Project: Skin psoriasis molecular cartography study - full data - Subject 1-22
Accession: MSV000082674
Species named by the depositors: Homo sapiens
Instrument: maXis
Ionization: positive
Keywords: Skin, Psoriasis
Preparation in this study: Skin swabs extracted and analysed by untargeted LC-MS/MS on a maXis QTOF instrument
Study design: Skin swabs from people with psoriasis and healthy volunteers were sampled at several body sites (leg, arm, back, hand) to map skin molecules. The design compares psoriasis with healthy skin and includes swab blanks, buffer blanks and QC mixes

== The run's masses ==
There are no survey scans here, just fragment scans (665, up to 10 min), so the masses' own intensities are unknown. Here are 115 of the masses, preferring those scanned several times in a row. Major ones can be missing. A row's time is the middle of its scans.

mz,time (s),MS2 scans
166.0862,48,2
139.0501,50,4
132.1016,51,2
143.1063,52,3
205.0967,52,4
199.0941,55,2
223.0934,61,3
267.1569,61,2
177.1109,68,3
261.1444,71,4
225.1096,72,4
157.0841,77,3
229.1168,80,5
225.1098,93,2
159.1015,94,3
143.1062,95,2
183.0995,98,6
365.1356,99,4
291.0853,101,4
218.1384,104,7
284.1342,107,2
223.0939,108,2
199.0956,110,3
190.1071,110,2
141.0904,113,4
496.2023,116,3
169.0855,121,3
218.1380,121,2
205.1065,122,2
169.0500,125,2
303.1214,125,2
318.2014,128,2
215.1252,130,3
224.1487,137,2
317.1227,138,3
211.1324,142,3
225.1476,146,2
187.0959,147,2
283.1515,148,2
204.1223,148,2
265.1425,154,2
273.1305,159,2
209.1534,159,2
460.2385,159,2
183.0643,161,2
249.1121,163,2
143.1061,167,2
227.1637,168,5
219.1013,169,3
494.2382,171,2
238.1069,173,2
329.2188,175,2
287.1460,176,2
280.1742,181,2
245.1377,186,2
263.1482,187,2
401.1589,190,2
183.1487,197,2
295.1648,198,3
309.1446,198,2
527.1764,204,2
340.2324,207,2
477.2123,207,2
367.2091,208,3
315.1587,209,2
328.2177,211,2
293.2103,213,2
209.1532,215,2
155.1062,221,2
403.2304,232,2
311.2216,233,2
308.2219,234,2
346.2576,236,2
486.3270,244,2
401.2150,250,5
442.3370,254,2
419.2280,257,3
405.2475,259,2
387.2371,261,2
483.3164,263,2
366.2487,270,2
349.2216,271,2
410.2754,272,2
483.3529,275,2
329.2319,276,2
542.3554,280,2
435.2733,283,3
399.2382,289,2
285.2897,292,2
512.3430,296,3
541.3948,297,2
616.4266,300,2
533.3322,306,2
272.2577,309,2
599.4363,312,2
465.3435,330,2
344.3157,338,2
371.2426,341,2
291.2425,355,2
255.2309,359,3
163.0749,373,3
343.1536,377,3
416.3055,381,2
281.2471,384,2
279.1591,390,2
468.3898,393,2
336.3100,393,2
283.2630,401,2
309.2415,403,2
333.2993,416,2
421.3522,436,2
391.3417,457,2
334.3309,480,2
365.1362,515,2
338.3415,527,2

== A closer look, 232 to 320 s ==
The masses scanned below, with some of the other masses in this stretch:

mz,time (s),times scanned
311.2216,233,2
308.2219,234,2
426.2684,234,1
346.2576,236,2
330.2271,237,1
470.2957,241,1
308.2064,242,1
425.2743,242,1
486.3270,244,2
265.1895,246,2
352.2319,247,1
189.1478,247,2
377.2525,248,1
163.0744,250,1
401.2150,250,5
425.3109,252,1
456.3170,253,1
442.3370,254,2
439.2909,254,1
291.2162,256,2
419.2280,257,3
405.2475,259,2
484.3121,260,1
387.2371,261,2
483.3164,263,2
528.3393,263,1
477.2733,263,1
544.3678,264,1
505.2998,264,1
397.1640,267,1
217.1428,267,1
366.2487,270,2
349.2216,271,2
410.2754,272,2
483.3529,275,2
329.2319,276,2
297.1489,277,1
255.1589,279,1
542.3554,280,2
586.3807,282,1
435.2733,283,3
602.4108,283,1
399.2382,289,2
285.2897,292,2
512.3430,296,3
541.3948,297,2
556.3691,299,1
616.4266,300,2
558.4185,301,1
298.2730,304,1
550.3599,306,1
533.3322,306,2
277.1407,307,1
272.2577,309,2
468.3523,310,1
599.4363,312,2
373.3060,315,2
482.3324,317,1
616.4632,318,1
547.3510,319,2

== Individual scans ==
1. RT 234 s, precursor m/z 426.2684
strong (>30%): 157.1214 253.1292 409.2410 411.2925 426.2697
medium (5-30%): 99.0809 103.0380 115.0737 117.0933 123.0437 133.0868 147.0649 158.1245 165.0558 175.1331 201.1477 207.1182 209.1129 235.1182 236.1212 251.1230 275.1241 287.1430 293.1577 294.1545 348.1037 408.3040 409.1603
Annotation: Likely formula C19H36O9 ([M+NH4]+, ion C19H40NO9+). (p = 0.89).
Chance of each structure for C19H36O9 [M+NH4]+:
C=CCOCC(C)OCC(C)OCCOCCOCCOCCOCC(=O)O (in silico) (21%)
not listed (79%)
Fragment ions:
99.0809: C6H11O+
103.0380: C4H7O3+
123.0437: C7H7O2+
133.0868: C6H13O3+
147.0649: C6H11O4+
157.1214: C9H17O2+
165.0558: C12H7N+•
175.1331: C9H19O3+
201.1477: C11H21O3+
235.1182: C10H19O6+
253.1292: C10H21O7+
293.1577: C13H25O7+
294.1545: C12H24NO7+
409.2410: C19H37O9+
426.2697: C19H40NO9+ precursor

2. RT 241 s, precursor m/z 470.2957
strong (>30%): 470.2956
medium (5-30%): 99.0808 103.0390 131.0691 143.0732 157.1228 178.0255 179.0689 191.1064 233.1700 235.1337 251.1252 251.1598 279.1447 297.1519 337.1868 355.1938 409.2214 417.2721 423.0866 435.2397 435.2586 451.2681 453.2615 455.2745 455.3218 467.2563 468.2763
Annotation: The ion is C21H44NO10+. A better scan would help confirm this.

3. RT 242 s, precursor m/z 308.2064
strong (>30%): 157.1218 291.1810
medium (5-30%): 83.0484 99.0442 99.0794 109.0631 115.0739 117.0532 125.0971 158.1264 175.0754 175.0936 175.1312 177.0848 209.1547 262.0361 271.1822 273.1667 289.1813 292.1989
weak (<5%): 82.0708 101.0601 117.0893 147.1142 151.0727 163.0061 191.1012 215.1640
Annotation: Likely formula C14H26O6 ([M+NH4]+, ion C14H30NO6+). A better scan would help confirm this. (p = 0.90).
Fragment ions:
83.0484: C5H7O+
99.0442: C5H7O2+
99.0794: C6H11O+
101.0601: C5H9O2+
115.0739: C6H11O2+
117.0532: C5H9O3+
157.1218: C9H17O2+
175.1312: C9H19O3+
209.1547: C13H21O2+
215.1640: C12H23O3+
291.1810: C14H27O6+

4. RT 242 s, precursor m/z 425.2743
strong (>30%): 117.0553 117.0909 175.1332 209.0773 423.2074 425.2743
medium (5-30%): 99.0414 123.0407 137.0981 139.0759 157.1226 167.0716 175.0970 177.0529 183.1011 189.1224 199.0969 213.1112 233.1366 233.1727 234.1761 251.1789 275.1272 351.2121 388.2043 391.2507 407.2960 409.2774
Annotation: Likely formula C20H40O9 ([M+H]+, ion C20H41O9+). A better scan would help confirm this. (p = 0.89).
Chance of each structure for C20H40O9 [M+H]+:
CC(O)COC(C)COC(C)COC(C)COC(C)COC(C)COCC(=O)O (in silico) (12%)
not listed (88%)
Fragment ions:
117.0553: C5H9O3+
117.0909: C6H13O2+
139.0759: C8H11O2+
157.1226: C9H17O2+
175.0970: C8H15O4+
175.1332: C9H19O3+
177.0529: C10H9O3+
183.1011: C10H15O3+
199.0969: C10H15O4+
213.1112: C11H17O4+
233.1366: C11H21O5+
233.1727: C12H25O4+
425.2743: C20H41O9+ precursor

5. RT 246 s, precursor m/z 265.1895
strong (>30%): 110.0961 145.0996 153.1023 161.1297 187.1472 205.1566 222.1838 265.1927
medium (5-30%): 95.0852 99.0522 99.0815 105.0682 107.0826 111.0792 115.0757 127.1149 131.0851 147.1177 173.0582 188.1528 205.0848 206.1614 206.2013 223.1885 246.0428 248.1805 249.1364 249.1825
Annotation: The ion is C15H25N2O2+. A better scan would help confirm this. (p = 0.97).
Fragment ions:
95.0852: C7H11+
110.0961: C7H12N+
111.0792: C7H11O+
115.0757: C6H11O2+
131.0851: C10H11+
147.1177: C11H15+
153.1023: C8H13N2O+
187.1472: C14H19+
222.1838: C14H24NO+
265.1927: C15H25N2O2+ precursor

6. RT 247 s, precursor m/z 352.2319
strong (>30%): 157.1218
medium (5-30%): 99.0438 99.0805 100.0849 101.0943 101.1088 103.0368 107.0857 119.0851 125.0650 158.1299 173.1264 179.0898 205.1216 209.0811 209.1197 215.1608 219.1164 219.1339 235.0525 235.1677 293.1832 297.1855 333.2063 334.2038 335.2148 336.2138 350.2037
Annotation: Likely formula C16H30O7 ([M+NH4]+, ion C16H34NO7+). A better scan would help confirm this. (p = 0.90).
Fragment ions:
99.0438: C5H7O2+
99.0805: C6H11O+
107.0857: C8H11+
119.0851: C9H11+
157.1218: C9H17O2+
179.0898: C7H15O5+
205.1216: C13H17O2+
235.1677: C15H23O2+

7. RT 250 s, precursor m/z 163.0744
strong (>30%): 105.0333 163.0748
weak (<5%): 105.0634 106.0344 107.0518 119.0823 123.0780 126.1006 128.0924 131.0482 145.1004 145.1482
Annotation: Tentative composition C10H11O2+. A better scan would help confirm this. (p = 0.89).
Chance of each structure:
Allyl benzoate, C=CCOC(=O)c1ccccc1 as [M+H]+ (30%)
Benzoylacetone, CC(=O)CC(=O)c1ccccc1 as [M+H]+ (9%)
3-hydroxypropyl benzoate, O=C(OCCCO)c1ccccc1 as [M+H-H2O]+ (5%)
not listed (56%)
Fragment ions:
105.0333: C7H5O+
131.0482: C9H7O+
163.0748: C10H11O2+ precursor

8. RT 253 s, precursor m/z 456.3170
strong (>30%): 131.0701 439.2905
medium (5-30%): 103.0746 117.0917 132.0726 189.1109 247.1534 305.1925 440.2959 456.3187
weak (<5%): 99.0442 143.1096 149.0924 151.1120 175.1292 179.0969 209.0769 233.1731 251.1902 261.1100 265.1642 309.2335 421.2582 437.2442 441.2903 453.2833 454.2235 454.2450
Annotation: Likely formula C21H42O9 ([M+NH4]+, ion C21H46NO9+). (p = 0.82).
Chance of each structure for C21H42O9 [M+NH4]+:
CC(O)COC(C)COC(C)COC(C)COC(C)COC(C)COC(C)C(=O)O (in silico) (19%)
CC(O)COC(C)COC(C)COC(C)COC(C)COC(C)COCCC(=O)O (4%)
not listed (77%)
Fragment ions:
103.0746: C5H11O2+
117.0917: C6H13O2+
131.0701: C6H11O3+
189.1109: C9H17O4+
233.1731: C12H25O4+
247.1534: C12H23O5+
439.2905: C21H43O9+
456.3187: C21H46NO9+ precursor

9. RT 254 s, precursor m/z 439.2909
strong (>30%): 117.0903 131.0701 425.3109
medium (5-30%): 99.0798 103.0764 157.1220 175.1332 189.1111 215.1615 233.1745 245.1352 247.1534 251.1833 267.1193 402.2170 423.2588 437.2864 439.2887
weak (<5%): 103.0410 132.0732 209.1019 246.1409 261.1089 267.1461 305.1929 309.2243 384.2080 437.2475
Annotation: Elutes with scan 8, and together they fit one molecule, C21H42O9, as [M+NH4]+ there and [M+H]+ here. So this ion is probably C21H43O9+.
Chance of each structure for C21H42O9 [M+H]+:
CC(O)COC(C)COC(C)COC(C)COC(C)COC(C)COCCC(=O)O (10%)
CC(O)COC(C)COC(C)COC(C)COC(C)COC(C)COC(C)C(=O)O (in silico) (8%)
not listed (82%)
Fragment ions:
99.0798: C6H11O+
117.0903: C6H13O2+
131.0701: C6H11O3+
157.1220: C9H17O2+
175.1332: C9H19O3+
189.1111: C9H17O4+
233.1745: C12H25O4+
247.1534: C12H23O5+
251.1833: C12H27O5+
423.2588: C20H39O9+
439.2887: C21H43O9+ precursor

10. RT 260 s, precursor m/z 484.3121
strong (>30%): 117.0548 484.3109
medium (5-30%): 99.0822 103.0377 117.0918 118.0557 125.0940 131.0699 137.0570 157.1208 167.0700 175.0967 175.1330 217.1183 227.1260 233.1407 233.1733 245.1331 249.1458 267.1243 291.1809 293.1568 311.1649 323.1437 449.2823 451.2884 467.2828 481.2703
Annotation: Likely formula C22H42O10 ([M+NH4]+, ion C22H46NO10+). A better scan would help confirm this. (p = 0.78).
Fragment ions:
103.0377: C4H7O3+
117.0548: C5H9O3+
117.0918: C6H13O2+
131.0699: C6H11O3+
157.1208: C9H17O2+
167.0700: C9H11O3+
175.0967: C8H15O4+
175.1330: C9H19O3+
227.1260: C12H19O4+
233.1407: C14H19NO2+•
233.1733: C12H25O4+
245.1331: C19H17+
291.1809: C14H27O6+
293.1568: C13H25O7+
467.2828: C22H43O10+
484.3109: C22H46NO10+ precursor

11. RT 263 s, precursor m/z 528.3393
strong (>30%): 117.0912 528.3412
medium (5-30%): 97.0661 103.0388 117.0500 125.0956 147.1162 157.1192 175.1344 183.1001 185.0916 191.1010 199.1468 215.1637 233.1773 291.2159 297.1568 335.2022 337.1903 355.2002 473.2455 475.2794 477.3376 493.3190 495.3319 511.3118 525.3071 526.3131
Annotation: Tentative composition C24H50NO11+. A better scan would help confirm this.

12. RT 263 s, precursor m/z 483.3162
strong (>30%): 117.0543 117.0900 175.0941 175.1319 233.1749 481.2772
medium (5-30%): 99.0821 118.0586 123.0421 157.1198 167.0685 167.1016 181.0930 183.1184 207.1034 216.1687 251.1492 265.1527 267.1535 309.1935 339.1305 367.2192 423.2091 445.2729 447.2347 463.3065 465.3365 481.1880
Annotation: Likely formula C23H46O10 ([M+H]+, ion C23H47O10+). A better scan would help confirm this. (p = 0.91).
Chance of each structure for C23H46O10 [M+H]+:
CC(O)COC(C)COC(C)COC(C)COC(C)COC(C)COC(C)COCC(=O)O (in silico) (6%)
CC(CO)OCC(C)OCC(C)OCC(C)OCC(C)OCC(C)OCC(C)OCC(=O)O (in silico) (4%)
not listed (90%)
Fragment ions:
117.0543: C5H9O3+
117.0900: C6H13O2+
175.1319: C9H19O3+
233.1749: C12H25O4+
251.1492: C11H23O6+

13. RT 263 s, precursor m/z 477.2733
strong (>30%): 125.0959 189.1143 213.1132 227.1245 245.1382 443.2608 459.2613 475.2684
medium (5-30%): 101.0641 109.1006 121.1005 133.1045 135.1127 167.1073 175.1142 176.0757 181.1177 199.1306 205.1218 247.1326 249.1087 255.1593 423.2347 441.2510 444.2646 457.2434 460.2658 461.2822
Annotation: Mass differences fit H2O to 459.2613, 2 H2O to 441.2510. By mass alone: 121.1005 C9H13+, 109.1006 C8H13+.

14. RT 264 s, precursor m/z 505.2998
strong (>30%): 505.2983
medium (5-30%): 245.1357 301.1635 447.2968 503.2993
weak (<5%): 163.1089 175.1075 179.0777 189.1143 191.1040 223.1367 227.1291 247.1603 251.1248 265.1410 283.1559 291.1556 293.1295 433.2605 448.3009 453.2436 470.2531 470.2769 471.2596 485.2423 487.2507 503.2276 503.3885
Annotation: Elutes with scan 12, and together they fit one molecule, C23H46O10, as [M+H]+ there and [M+Na]+ here. The ion is then C23H46NaO10+.

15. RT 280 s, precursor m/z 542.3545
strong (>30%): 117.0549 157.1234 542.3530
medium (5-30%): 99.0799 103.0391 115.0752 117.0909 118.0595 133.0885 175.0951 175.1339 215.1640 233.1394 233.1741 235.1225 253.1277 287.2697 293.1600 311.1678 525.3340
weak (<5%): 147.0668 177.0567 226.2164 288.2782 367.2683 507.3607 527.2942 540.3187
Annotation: By mass alone: 117.0549 C5H9O3+, 103.0391 C4H7O3+.

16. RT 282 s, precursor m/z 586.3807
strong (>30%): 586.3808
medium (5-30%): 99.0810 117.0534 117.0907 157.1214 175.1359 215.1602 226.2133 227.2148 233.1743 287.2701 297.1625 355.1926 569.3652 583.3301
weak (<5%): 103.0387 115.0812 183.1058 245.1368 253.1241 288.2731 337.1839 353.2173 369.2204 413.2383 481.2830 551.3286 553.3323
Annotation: By mass alone: 117.0534 C5H9O3+, 103.0387 C4H7O3+, 99.0810 C6H11O+.

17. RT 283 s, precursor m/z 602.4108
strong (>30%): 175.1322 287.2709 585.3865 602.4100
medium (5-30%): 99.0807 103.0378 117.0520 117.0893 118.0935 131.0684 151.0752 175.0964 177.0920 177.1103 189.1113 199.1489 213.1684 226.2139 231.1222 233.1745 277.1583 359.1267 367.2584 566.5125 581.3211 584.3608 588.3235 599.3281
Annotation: Mass differences fit NH3 to 585.3865. By mass alone: 103.0378 C4H7O3+.

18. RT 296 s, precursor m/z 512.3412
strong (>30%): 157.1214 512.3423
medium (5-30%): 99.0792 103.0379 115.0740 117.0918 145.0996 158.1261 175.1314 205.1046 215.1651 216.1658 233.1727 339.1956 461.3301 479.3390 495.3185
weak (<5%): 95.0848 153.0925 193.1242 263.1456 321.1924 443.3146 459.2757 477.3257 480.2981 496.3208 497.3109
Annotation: Likely formula C24H46O10 ([M+NH4]+, ion C24H50NO10+). (p = 0.86).
Fragment ions:
95.0848: C7H11+
99.0792: C6H11O+
103.0379: C4H7O3+
115.0740: C6H11O2+
117.0918: C6H13O2+
157.1214: C9H17O2+
175.1314: C9H19O3+
215.1651: C12H23O3+
233.1727: C12H25O4+
321.1924: C15H29O7+
495.3185: C24H47O10+
512.3423: C24H50NO10+ precursor

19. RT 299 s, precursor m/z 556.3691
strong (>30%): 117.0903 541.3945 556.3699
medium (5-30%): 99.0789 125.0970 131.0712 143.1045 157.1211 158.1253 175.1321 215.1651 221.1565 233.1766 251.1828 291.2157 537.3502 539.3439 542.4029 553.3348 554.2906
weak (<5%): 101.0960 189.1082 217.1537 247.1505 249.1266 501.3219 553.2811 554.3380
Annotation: Mass differences fit NH3 to 539.3439. By mass alone: 125.0970 C8H13O+.

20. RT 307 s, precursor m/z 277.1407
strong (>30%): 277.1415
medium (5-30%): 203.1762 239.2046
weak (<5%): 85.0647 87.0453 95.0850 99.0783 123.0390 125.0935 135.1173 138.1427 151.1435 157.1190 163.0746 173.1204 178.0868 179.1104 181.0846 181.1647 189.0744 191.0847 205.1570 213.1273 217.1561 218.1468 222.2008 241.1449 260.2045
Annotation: Tentative composition C14H22NaO4+.

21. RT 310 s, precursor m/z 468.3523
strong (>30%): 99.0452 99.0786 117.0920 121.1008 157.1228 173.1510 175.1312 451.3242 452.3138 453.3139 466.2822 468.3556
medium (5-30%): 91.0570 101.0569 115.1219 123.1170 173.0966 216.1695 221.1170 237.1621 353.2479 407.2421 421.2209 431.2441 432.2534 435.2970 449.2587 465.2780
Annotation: Mass differences fit NH3 to 451.3242. By mass alone: 157.1228 C9H17O2+, 123.1170 C9H15+, 121.1008 C9H13+, 115.1219 C6H15N2+.

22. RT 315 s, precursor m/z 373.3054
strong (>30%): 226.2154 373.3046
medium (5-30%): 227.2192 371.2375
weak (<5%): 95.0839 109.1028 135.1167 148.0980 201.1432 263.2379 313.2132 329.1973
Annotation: Tentatively CCCCCCCCCCCC(=O)NCCN(CCO)CCC(=O)OC or a related isomer (C20H40N2O4, [M+H]+). (p = 0.51).
Chance of each structure for C20H40N2O4 [M+H]+:
CCCCCCCCCCCC(=O)NCCN(CCO)CCC(=O)OC (36%)
CCCCCCCCCCCC(=O)NCCN(CCO)CCOC(C)=O (in silico) (4%)
CCCCCCCCCCCC(=O)NCCN(CCO)CCCC(=O)O (4%)
not listed (56%)
Fragment ions:
226.2154: C14H28NO+
373.3046: C20H41N2O4+ precursor

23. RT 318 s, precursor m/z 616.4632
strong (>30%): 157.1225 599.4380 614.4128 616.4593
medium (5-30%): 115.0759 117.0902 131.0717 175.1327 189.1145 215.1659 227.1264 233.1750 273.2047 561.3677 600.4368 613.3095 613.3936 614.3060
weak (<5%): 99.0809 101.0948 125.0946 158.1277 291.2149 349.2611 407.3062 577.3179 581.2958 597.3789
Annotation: The ion is C30H66NO11+. (p = 0.97).
Fragment ions:
101.0948: C6H13O+
115.0759: C6H11O2+
117.0902: C6H13O2+
157.1225: C9H17O2+
175.1327: C9H19O3+
227.1264: C12H19O4+
233.1750: C12H25O4+
273.2047: C15H29O4+
291.2149: C15H31O5+
599.4380: C30H63O11+
616.4593: C30H66NO11+ precursor

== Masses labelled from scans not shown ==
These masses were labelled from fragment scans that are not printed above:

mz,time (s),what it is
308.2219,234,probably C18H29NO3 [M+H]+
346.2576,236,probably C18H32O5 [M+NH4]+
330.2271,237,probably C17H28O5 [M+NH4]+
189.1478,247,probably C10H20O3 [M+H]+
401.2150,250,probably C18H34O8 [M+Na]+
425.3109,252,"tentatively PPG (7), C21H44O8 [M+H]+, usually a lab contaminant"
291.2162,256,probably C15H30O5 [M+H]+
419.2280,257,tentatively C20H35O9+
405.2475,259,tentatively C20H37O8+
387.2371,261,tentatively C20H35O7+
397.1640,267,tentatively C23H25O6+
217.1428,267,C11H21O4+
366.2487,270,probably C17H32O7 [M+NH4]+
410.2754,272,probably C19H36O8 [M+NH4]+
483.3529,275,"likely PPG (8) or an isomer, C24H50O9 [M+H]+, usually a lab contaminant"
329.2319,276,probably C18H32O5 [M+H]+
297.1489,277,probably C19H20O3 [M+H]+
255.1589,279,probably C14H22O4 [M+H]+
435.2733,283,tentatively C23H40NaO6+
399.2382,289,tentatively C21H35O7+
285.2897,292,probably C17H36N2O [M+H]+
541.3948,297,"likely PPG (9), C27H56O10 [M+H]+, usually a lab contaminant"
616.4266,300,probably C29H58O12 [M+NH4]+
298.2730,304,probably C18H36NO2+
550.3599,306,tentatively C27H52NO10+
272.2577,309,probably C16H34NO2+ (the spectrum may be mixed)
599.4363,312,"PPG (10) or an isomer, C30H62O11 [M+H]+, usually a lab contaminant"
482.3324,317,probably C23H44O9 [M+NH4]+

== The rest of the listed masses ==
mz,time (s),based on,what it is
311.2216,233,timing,probably [M+H-H2O]+ of the molecule that gives 346.2576 (C18H32O5)
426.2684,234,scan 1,probably C19H36O9 [M+NH4]+
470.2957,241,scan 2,probably C21H44NO10+
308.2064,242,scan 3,probably C14H26O6 [M+NH4]+
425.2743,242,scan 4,probably C20H40O9 [M+H]+
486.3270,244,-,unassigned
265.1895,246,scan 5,probably C15H25N2O2+
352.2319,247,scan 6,probably C16H30O7 [M+NH4]+
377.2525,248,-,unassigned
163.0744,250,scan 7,tentatively C10H11O2+
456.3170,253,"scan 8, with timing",probably [M+NH4]+ of the molecule that gives 439.2909 (C21H42O9)
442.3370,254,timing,"probably [M+NH4]+ of the molecule that gives 425.3109 (tentatively PPG (7)), usually a lab contaminant"
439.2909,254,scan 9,probably C21H42O9 [M+H]+
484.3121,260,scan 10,probably C22H42O10 [M+NH4]+
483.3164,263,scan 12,probably C23H46O10 [M+H]+
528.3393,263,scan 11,tentatively C24H50NO11+
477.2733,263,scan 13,unassigned
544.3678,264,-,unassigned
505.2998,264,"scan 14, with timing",probably [M+Na]+ of the molecule that gives 483.3164 (C23H46O10)
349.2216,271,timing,probably [M+H]+ of the molecule that gives 366.2487 (C17H32O7)
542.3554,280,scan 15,unassigned
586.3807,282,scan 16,unassigned
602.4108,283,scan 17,unassigned
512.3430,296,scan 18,probably C24H46O10 [M+NH4]+
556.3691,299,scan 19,unassigned
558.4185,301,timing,"probably [M+NH4]+ of the molecule that gives 541.3948 (likely PPG (9)), usually a lab contaminant"
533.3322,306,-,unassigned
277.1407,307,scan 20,tentatively C14H22NaO4+
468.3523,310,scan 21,unassigned
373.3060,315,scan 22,"tentatively CCCCCCCCCCCC(=O)NCCN(CCO)CCC(=O)OC or an isomer, C20H40N2O4 [M+H]+"
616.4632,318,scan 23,C30H66NO11+
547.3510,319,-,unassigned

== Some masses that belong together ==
- At 236 s, 2 masses probably come from one molecule, C18H32O5: 346.2576 [M+NH4]+ and 311.2216 [M+H-H2O]+.
- At 252 s, 2 masses probably come from one molecule, tentatively PPG (7) (C21H44O8), usually a lab contaminant: 425.3109 [M+H]+ and 442.3370 [M+NH4]+.
- At 254 s, 2 masses probably come from one molecule, C21H42O9: 439.2909 [M+H]+ and 456.3170 [M+NH4]+.
- At 263 s, 2 masses probably come from one molecule, C23H46O10: 483.3164 [M+H]+ and 505.2998 [M+Na]+.
- At 270 s, 2 masses probably come from one molecule, C17H32O7: 366.2487 [M+NH4]+ and 349.2216 [M+H]+.
- At 297 s, 2 masses probably come from one molecule, likely PPG (9) (C27H56O10), usually a lab contaminant: 541.3948 [M+H]+ and 558.4185 [M+NH4]+.